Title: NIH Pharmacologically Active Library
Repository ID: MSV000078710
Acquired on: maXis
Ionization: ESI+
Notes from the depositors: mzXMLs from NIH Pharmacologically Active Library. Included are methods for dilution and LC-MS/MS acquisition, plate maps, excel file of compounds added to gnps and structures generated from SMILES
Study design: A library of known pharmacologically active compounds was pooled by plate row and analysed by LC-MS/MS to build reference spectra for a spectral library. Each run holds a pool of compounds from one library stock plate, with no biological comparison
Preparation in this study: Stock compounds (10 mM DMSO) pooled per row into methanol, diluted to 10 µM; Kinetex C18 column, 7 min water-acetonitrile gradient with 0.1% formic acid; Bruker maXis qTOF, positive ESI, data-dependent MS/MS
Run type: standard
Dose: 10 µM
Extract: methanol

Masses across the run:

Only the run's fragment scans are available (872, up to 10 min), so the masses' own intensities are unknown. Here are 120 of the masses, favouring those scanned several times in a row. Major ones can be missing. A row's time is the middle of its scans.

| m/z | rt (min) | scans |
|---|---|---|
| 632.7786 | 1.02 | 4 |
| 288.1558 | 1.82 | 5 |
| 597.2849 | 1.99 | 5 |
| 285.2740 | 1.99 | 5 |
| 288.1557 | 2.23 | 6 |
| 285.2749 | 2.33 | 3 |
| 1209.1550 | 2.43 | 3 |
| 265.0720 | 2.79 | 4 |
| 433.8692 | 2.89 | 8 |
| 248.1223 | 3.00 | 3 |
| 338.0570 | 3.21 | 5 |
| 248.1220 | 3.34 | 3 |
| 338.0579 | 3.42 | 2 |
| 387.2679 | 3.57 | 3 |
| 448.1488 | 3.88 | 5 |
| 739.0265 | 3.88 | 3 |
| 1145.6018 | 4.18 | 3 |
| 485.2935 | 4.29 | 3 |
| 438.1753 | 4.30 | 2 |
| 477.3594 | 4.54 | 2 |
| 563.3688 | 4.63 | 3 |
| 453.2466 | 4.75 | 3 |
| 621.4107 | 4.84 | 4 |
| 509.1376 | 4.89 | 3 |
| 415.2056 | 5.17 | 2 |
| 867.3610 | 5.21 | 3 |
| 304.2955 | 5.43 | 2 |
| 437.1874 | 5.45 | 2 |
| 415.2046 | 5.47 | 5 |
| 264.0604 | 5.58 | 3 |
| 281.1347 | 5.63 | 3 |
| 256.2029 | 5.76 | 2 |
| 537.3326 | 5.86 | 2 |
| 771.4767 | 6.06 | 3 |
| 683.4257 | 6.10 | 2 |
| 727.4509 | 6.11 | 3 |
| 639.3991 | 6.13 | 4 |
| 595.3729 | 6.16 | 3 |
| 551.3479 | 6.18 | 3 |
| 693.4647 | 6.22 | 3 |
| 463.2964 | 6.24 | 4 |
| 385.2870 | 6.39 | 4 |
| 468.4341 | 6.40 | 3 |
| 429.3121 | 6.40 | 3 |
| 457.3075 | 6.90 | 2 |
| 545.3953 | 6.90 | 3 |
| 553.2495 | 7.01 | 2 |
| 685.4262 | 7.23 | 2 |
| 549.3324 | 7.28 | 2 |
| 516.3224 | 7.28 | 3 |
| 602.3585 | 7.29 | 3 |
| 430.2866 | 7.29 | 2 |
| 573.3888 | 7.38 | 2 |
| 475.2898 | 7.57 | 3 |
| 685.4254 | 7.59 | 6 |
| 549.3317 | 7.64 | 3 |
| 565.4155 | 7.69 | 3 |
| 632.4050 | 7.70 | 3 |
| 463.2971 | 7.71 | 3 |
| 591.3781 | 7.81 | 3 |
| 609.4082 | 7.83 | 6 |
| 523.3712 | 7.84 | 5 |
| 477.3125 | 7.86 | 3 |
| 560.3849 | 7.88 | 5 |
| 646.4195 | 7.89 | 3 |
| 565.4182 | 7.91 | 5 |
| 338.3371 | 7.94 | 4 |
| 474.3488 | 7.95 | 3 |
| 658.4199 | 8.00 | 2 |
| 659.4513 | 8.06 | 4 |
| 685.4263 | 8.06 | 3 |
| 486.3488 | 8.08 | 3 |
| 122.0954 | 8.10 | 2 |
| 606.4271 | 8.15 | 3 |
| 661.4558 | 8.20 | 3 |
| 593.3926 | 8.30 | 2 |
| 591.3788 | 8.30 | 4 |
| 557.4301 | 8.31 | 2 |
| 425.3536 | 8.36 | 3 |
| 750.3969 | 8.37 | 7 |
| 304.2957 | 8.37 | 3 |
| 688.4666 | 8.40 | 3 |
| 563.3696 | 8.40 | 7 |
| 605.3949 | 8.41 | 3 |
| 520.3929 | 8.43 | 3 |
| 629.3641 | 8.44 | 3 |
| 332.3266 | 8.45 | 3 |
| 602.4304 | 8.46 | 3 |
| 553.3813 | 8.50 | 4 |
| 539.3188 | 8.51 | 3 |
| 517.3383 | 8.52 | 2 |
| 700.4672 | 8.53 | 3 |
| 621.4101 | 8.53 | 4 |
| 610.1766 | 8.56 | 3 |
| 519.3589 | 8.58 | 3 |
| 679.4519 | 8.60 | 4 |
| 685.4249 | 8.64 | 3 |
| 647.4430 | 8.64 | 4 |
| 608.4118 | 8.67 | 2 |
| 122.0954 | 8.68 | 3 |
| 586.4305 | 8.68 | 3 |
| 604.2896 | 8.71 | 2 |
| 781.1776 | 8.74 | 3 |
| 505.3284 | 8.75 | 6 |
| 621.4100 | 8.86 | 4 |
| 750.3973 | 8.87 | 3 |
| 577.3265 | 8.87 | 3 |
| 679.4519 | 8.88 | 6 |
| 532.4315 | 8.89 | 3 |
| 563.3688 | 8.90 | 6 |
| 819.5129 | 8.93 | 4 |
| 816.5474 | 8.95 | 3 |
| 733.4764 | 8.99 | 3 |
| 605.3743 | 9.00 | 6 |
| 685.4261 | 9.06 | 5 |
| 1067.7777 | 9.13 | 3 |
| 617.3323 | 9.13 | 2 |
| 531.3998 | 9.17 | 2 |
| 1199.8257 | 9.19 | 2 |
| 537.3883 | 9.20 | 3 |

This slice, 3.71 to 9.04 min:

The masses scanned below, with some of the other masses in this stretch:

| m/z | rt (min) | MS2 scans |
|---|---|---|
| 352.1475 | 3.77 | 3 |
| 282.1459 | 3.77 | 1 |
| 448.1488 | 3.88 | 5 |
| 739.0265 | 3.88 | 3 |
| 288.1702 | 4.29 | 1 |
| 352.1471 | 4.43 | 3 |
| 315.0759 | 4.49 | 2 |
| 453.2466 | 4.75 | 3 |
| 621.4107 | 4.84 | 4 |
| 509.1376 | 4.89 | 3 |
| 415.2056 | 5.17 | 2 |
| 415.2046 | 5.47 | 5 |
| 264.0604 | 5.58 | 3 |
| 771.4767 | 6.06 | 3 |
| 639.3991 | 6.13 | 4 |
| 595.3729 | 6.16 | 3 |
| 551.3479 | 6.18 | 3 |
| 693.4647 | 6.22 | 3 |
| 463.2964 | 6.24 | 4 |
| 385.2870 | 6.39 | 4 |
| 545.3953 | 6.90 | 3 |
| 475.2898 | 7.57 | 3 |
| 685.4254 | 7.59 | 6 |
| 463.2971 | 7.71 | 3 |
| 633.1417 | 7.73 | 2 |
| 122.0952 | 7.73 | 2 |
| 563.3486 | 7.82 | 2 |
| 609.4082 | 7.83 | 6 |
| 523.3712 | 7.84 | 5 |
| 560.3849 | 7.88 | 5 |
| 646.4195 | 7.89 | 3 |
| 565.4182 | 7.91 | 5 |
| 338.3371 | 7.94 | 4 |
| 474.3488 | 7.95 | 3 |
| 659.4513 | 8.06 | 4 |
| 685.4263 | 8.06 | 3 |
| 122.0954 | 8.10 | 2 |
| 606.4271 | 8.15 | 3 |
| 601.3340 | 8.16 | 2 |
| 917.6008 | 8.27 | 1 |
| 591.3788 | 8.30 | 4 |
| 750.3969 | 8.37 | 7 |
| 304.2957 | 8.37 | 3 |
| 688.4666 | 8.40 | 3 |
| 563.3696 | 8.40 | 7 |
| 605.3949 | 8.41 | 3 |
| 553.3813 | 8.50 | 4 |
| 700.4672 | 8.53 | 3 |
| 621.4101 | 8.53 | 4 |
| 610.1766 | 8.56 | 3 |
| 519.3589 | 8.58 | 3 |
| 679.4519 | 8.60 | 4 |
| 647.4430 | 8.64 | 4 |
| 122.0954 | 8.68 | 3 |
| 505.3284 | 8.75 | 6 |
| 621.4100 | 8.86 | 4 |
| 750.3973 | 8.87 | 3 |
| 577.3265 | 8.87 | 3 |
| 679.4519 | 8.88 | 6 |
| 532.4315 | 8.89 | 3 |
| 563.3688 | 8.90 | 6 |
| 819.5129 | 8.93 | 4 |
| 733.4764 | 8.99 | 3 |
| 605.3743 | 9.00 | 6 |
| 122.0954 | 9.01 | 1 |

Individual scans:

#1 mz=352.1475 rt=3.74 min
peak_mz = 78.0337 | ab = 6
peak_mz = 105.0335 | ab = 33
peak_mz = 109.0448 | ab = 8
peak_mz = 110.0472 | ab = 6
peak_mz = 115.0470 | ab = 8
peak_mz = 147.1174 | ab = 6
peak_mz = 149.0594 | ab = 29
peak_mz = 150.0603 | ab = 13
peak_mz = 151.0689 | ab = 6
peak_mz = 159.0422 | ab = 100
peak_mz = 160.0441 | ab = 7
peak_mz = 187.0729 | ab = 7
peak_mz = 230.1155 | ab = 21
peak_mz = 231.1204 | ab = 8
[M+Na]+ of C20H24ClNO; probably cloperastine, Clc1ccc(C(OCCN2CCCCC2)c2ccccc2)cc1 or a near isomer. Another ion of the same compound would help confirm this.
Annotated peaks:
78.0337 C5H4N+
105.0335 C7H5O+
147.1174 C11H15+

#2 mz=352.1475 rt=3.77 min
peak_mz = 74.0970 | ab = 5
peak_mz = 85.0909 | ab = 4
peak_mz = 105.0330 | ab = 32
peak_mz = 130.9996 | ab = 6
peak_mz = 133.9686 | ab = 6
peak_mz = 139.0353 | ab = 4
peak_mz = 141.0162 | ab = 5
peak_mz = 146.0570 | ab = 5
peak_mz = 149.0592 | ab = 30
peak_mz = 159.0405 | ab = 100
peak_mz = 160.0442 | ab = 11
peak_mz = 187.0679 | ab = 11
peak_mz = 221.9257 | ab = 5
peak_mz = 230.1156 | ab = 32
Ion formula probably C20H24ClNNaO+. Another ion of the same compound would help confirm this.
Annotated peaks:
74.0970 C4H12N+
105.0330 C7H5O+
146.0570 C7H9NNaO+

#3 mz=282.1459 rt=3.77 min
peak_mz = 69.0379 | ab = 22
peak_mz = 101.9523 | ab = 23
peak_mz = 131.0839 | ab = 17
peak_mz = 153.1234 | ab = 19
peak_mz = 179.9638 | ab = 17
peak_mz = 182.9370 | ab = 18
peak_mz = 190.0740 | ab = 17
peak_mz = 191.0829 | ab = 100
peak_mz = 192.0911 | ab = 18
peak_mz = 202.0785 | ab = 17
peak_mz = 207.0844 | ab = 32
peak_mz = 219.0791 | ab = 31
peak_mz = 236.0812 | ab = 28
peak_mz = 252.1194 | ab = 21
Ion formula probably C16H21NNaO2+. Another ion of the same compound would help confirm this. Much of the strong signal is not assigned to this ion.

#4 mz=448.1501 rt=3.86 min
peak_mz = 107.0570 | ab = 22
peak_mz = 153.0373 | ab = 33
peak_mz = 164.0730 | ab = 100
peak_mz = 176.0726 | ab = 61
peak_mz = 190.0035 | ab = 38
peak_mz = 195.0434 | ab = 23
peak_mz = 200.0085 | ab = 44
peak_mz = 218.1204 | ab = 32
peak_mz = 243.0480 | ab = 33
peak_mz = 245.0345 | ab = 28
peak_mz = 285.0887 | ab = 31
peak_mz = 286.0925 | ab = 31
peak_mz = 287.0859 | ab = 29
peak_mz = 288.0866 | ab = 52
Ion formula probably C23H28Cl2N3O2+. Likely class: Diazinanes.
Annotated peaks:
190.0035 C10H5ClNO+
285.0887 C14H19Cl2N2+
288.0866 C15H15ClN3O+

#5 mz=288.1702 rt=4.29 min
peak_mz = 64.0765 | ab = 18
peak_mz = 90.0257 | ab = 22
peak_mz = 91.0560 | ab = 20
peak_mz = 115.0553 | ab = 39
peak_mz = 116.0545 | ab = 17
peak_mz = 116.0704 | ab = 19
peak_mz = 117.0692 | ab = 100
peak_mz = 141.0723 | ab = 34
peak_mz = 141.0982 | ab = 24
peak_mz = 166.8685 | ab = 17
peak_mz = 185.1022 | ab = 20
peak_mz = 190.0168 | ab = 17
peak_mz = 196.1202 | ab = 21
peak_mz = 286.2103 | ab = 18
Ion formula probably C16H22N3O2+. A better scan would help confirm this. Much of the strong signal is not assigned to this ion.

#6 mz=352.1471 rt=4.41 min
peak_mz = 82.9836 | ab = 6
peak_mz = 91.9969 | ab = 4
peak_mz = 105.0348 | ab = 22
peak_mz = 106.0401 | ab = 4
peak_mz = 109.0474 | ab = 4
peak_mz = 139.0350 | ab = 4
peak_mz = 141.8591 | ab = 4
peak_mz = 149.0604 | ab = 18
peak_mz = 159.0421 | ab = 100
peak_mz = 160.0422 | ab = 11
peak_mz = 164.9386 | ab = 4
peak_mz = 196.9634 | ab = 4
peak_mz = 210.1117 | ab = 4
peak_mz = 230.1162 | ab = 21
[M+Na]+ of C20H24ClNO; best candidate, uncertain: cloperastine, Clc1ccc(C(OCCN2CCCCC2)c2ccccc2)cc1. Likely class: Benzene and substituted derivatives. Another ion of the same compound would help confirm this.
Annotated peaks:
105.0348 C7H5O+

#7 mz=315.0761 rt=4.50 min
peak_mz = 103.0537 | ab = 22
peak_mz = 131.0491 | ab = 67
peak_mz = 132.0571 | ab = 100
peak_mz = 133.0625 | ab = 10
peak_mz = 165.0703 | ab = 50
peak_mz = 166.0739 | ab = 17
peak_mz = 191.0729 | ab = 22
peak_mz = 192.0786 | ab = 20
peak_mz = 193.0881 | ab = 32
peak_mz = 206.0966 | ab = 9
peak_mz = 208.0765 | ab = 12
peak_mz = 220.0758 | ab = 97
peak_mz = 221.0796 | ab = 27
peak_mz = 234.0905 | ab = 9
[M+H]+ of C16H14N2O3S, probably Valdecoxib, Cc1onc(-c2ccccc2)c1-c1ccc(S(N)(=O)=O)cc1.
Annotated peaks:
103.0537 C8H7+
131.0491 C9H7O+
192.0786 C14H10N+
206.0966 C15H12N+
234.0905 C16H12NO+ (piece *c1ccc(-c2c(-c3ccccc3)noc2C)cc1)
Candidates for C16H14N2O3S [M+H]+, with the chance of each:
Valdecoxib, Cc1onc(-c2ccccc2)c1-c1ccc(S(N)(=O)=O)cc1, p=0.86
something else, p=0.14

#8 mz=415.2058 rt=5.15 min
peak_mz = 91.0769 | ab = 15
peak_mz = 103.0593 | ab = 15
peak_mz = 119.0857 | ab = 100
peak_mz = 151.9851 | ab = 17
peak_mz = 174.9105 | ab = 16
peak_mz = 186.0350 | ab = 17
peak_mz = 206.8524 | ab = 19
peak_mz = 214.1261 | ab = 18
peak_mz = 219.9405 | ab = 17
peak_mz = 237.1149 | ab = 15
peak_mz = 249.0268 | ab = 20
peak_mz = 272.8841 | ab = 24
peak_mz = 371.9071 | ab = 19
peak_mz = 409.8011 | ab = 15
Ion formula probably C22H32NaO6+. A better scan would help confirm this. Much of the strong signal is not assigned to this ion.

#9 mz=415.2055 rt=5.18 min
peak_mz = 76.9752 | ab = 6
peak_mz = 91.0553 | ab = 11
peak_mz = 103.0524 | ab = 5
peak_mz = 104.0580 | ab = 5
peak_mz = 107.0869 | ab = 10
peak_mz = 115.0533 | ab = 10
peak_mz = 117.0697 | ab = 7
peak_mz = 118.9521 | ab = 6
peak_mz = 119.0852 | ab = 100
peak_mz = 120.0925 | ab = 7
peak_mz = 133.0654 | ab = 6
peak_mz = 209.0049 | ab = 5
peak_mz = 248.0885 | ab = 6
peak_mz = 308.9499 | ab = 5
Ion formula probably C22H32NaO6+.
Annotated peaks:
91.0553 C7H7+
107.0869 C8H11+
117.0697 C9H9+
119.0852 C9H11+
133.0654 C9H9O+
209.0049 C7H6NaO6+

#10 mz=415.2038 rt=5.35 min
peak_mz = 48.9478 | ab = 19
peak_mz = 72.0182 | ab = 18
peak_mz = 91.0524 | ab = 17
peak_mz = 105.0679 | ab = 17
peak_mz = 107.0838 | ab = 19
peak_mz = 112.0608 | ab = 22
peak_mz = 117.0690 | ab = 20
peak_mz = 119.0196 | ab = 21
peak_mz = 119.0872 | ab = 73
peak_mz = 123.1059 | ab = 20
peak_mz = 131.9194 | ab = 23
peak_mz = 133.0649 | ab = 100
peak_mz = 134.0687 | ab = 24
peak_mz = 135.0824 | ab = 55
Ion formula probably C26H27N2O3+. A better scan would help confirm this. Much of the strong signal is not assigned to this ion.

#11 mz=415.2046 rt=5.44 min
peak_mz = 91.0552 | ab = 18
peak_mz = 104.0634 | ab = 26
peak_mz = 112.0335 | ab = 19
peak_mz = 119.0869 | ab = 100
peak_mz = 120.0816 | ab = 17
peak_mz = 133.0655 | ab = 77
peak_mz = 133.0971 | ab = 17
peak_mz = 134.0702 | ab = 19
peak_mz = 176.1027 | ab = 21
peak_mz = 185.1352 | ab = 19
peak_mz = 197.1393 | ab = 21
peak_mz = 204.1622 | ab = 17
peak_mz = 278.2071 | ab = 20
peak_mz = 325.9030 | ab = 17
Ion formula probably C26H27N2O3+. A better scan would help confirm this.
Annotated peaks:
91.0552 C7H7+
119.0869 C9H11+
120.0816 C8H10N+
133.0655 C9H9O+
133.0971 C5H13N2O2+

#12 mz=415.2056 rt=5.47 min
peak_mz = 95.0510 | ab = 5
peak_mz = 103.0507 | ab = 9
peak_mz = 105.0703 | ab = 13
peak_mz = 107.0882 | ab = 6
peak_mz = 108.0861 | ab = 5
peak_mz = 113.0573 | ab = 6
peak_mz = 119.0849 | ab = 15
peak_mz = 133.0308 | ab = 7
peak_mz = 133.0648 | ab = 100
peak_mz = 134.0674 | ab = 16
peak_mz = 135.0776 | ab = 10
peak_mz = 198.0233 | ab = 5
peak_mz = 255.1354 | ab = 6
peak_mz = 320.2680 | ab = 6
Ion formula probably C22H32NaO6+. A better scan would help confirm this.
Annotated peaks:
105.0703 C8H9+
113.0573 C4H10NaO2+
119.0849 C9H11+
133.0648 C9H9O+
135.0776 C7H12NaO+
Candidates for C22H32O6 [M+Na]+, with the chance of each:
CC(=O)OCC(=CC(=O)O)CCC1C(C=O)=CC(O)C2C(C)(C)CCCC12C, p=0.21
something else, p=0.79

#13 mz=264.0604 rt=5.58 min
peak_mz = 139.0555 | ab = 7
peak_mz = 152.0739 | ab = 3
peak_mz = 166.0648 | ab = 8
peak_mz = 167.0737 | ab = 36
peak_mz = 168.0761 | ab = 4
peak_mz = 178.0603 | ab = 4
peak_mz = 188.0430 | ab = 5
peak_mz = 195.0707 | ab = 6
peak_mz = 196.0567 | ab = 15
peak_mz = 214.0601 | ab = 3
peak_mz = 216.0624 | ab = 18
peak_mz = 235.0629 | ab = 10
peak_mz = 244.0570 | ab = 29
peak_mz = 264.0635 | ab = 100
Ion formula probably C14H9F3NO+.
Annotated peaks:
244.0570 C14H8F2NO+ loss of HF
264.0635 precursor

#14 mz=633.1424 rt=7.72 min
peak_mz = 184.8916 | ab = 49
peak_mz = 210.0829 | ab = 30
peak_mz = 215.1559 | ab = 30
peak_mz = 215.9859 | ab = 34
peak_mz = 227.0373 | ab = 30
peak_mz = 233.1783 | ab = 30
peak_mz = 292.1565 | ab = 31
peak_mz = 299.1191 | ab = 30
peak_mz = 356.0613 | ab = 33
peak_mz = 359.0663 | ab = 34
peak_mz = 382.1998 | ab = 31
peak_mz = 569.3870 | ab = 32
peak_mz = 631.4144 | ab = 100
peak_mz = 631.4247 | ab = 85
Ion formula probably C27H30NaO16+. Another ion of the same compound would help confirm this. Much of the strong signal is not assigned to this ion.

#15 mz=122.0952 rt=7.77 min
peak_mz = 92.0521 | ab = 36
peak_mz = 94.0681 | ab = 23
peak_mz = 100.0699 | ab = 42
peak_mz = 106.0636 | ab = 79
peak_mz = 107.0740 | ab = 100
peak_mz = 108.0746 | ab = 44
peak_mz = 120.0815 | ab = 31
[M+H]+ of C8H11N; best candidate, uncertain: N,N-Dimethylaniline, CN(C)c1ccccc1. Likely class: Pyridines and derivatives.
Annotated peaks:
106.0636 C7H8N+ loss of CH4
Candidates for C8H11N [M+H]+, with the chance of each:
N,N-Dimethylaniline, CN(C)c1ccccc1, p=0.57
2,4,6-Trimethylpyridine, Cc1cc(C)nc(C)c1, p=0.05
something else, p=0.38

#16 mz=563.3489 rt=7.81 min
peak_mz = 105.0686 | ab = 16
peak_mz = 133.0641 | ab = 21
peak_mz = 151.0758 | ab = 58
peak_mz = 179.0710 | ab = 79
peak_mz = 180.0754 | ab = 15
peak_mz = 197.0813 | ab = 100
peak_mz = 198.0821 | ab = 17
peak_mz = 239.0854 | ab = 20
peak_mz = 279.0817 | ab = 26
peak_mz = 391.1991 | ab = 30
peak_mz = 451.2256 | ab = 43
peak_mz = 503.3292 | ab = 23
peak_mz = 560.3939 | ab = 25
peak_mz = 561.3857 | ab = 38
Ion formula probably C30H52NaO8+.
Annotated peaks:
133.0641 C9H9O+
151.0758 C9H11O2+
179.0710 C10H11O3+
197.0813 C10H13O4+
451.2256 C22H36NaO8+
503.3292 C28H48NaO6+ loss of C2H4O2

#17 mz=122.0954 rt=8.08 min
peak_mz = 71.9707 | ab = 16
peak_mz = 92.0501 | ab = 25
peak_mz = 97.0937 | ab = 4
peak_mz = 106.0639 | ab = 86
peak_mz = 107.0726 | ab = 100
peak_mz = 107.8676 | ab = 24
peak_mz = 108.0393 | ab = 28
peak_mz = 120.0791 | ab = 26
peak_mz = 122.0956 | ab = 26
[M+H]+ of C8H11N; best candidate, uncertain: N,N-Dimethylaniline, CN(C)c1ccccc1. Likely class: Pyridines and derivatives.
Annotated peaks:
92.0501 C6H6N+ loss of C2H6
106.0639 C7H8N+ loss of CH4
122.0956 precursor
Candidates for C8H11N [M+H]+, with the chance of each:
N,N-Dimethylaniline, CN(C)c1ccccc1, p=0.56
2,4,6-Trimethylpyridine, Cc1cc(C)nc(C)c1, p=0.05
something else, p=0.39

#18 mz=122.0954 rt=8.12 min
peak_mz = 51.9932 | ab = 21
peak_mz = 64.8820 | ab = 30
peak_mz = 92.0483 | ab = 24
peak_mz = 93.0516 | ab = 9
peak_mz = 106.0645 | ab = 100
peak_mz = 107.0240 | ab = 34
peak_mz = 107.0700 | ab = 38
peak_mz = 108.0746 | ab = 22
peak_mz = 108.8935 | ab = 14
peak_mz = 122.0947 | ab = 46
[M+H]+ of C8H11N; best candidate, uncertain: N,N-Dimethylaniline, CN(C)c1ccccc1.

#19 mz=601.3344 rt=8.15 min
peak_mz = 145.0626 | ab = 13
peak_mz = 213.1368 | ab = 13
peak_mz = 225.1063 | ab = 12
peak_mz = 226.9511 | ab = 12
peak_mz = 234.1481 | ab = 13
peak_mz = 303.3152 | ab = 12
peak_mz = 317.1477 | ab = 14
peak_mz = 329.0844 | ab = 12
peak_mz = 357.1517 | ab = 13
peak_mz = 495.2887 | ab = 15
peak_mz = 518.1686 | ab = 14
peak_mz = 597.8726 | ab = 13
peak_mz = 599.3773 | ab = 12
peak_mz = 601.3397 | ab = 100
Ion formula probably C30H45N6O7+. The call may need more than this one scan.
Annotated peaks:
213.1368 C14H17N2+
234.1481 C14H20NO2+
601.3397 precursor

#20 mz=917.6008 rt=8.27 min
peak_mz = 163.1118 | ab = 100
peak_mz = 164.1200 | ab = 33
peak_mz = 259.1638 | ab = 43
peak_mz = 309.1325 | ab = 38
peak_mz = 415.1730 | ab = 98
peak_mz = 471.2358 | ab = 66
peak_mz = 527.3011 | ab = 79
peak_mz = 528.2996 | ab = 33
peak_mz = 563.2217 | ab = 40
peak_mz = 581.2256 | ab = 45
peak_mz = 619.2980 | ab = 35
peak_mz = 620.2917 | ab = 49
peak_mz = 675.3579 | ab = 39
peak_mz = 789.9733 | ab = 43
Ion formula probably C56H87O6P2+. Another ion of the same compound would help confirm this.

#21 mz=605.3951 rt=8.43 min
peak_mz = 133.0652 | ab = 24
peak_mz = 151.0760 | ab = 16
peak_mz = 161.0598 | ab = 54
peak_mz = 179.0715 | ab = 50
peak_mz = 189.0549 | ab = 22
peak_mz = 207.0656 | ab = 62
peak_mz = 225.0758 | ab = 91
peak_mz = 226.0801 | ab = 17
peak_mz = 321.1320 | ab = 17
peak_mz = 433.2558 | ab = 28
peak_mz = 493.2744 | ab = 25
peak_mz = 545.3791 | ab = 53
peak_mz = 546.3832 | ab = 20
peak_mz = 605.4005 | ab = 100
Ion formula probably C33H58NaO8+.
Annotated peaks:
133.0652 C9H9O+
151.0760 C9H11O2+
161.0598 C10H9O2+
179.0715 C10H11O3+
189.0549 C11H9O3+
207.0656 C11H11O4+
225.0758 C11H13O5+
433.2558 C23H38NaO6+
493.2744 C25H42NaO8+
545.3791 C31H54NaO6+ loss of C2H4O2
605.4005 precursor

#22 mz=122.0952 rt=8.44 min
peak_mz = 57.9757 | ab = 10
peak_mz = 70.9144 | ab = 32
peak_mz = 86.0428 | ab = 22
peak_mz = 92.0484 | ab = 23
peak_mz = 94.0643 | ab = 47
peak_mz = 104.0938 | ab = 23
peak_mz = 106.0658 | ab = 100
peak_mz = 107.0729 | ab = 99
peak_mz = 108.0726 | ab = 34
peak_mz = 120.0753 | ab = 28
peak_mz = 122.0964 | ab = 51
Likely formula C8H11N ([M+H]+, ion C8H12N+).
Annotated peaks:
92.0484 C6H6N+ loss of C2H6
94.0643 C6H8N+ loss of C2H4
106.0658 C7H8N+ loss of CH4
122.0964 precursor
Candidates for C8H11N [M+H]+, with the chance of each:
2,4,6-Trimethylpyridine, Cc1cc(C)nc(C)c1, p=0.13
N,N-Dimethylaniline, CN(C)c1ccccc1, p=0.06
something else, p=0.81

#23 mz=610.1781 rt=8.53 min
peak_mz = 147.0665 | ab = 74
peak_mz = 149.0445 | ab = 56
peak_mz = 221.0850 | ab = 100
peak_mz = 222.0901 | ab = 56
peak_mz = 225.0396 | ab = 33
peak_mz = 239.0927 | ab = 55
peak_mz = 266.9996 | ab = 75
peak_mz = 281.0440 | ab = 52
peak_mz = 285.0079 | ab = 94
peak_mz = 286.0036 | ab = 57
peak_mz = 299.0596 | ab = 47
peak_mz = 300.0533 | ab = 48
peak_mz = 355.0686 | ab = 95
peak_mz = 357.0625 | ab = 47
Ion formula probably C27H32NO15+.
Annotated peaks:
147.0665 C6H11O4+
149.0445 C5H9O5+
222.0901 C15H12NO+
225.0396 C10H9O6+
239.0927 C12H15O5+
266.9996 C7H7O11+
281.0440 C16H9O5+
285.0079 C7H9O12+
286.0036 C6H8NO12+
299.0596 C9H15O11+
300.0533 C8H14NO11+

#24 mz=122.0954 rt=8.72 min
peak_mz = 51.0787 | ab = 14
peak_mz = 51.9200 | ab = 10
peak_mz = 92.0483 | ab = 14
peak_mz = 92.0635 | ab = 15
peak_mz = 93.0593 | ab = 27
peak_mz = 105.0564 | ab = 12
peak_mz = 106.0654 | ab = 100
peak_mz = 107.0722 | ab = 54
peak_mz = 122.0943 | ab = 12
Likely formula C8H11N ([M+H]+, ion C8H12N+).
Annotated peaks:
92.0483 C6H6N+ loss of C2H6
106.0654 C7H8N+ loss of CH4
122.0943 precursor
Candidates for C8H11N [M+H]+, with the chance of each:
2,4,6-Trimethylpyridine, Cc1cc(C)nc(C)c1, p=0.13
N,N-Dimethylaniline, CN(C)c1ccccc1, p=0.06
something else, p=0.81

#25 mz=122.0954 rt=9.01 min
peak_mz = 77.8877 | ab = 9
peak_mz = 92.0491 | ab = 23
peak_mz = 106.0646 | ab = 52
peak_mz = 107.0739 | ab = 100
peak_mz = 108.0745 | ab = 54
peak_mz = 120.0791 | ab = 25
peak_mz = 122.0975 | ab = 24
[M+H]+ of C8H11N; best candidate, uncertain: N,N-Dimethylaniline, CN(C)c1ccccc1. Likely class: Pyridines and derivatives.
Annotated peaks:
92.0491 C6H6N+ loss of C2H6
106.0646 C7H8N+ loss of CH4
122.0975 precursor
Candidates for C8H11N [M+H]+, with the chance of each:
N,N-Dimethylaniline, CN(C)c1ccccc1, p=0.58
2,4,6-Trimethylpyridine, Cc1cc(C)nc(C)c1, p=0.05
something else, p=0.37

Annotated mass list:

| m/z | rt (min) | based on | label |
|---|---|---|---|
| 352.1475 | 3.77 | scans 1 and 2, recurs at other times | likely cloperastine or an isomer, C20H24ClNO [M+Na]+ (perhaps background, or a peak's tail) |
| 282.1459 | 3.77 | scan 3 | tentatively C16H21NNaO2+ (the spectrum may be mixed) |
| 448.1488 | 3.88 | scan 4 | tentatively C23H28Cl2N3O2+ |
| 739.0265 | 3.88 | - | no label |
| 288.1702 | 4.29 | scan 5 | tentatively C16H22N3O2+ (the spectrum may be mixed) |
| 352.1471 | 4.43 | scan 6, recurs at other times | tentatively cloperastine, C20H24ClNO [M+Na]+ (perhaps background, or a peak's tail) |
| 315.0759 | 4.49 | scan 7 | likely Valdecoxib, C16H14N2O3S [M+H]+ |
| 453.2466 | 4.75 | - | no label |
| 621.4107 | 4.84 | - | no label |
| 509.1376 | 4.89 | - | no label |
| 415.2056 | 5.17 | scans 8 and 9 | tentatively C22H32NaO6+ (the spectrum may be mixed) |
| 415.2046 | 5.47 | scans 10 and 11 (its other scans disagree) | tentatively C26H27N2O3+ (the spectrum may be mixed) |
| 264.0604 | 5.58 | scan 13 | tentatively C14H9F3NO+ |
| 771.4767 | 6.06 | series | probably a PEG-type polymer or detergent, one of a series with steps of C2H4O |
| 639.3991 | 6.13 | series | probably a PEG-type polymer or detergent, one of a series with steps of C2H4O |
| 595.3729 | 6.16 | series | probably a PEG-type polymer or detergent, one of a series with steps of C2H4O |
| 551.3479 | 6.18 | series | probably a PEG-type polymer or detergent, one of a series with steps of C2H4O |
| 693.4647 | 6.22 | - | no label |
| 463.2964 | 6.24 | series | probably a PEG-type polymer or detergent, one of a series with steps of C2H4O |
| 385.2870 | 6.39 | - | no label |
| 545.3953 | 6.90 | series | probably a PEG-type polymer or detergent, one of a series with steps of C2H4O |
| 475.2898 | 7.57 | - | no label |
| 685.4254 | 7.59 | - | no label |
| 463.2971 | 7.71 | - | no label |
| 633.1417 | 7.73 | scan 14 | tentatively C27H30NaO16+ (the spectrum may be mixed) |
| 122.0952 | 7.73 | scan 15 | tentatively N,N-Dimethylaniline, C8H11N [M+H]+, usually a lab contaminant |
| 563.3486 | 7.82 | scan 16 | tentatively C30H52NaO8+ |
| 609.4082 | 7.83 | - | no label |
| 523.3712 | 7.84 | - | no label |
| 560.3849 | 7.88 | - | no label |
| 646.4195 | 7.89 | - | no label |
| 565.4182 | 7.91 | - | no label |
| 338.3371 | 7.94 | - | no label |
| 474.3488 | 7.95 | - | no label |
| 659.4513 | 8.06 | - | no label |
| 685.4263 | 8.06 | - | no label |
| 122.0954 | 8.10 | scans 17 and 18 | tentatively N,N-Dimethylaniline, C8H11N [M+H]+, usually a lab contaminant |
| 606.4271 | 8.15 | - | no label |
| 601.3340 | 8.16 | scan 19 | tentatively C30H45N6O7+ |
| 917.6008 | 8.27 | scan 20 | tentatively C56H87O6P2+ |
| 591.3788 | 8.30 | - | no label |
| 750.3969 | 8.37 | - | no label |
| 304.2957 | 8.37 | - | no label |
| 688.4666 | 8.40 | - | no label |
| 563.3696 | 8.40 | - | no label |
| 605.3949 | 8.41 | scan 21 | tentatively C33H58NaO8+ |
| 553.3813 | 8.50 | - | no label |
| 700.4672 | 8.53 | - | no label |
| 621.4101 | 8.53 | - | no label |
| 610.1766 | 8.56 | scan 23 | tentatively C27H32NO15+ |
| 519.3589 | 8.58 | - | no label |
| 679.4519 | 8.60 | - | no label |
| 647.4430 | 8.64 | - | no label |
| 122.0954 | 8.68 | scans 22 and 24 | probably C8H11N [M+H]+ |
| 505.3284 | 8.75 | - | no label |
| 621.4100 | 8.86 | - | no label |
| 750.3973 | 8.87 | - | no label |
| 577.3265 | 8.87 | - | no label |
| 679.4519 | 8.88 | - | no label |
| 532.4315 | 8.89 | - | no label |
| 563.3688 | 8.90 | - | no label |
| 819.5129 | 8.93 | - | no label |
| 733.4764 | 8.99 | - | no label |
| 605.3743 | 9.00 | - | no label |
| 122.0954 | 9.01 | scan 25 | tentatively N,N-Dimethylaniline, C8H11N [M+H]+, usually a lab contaminant |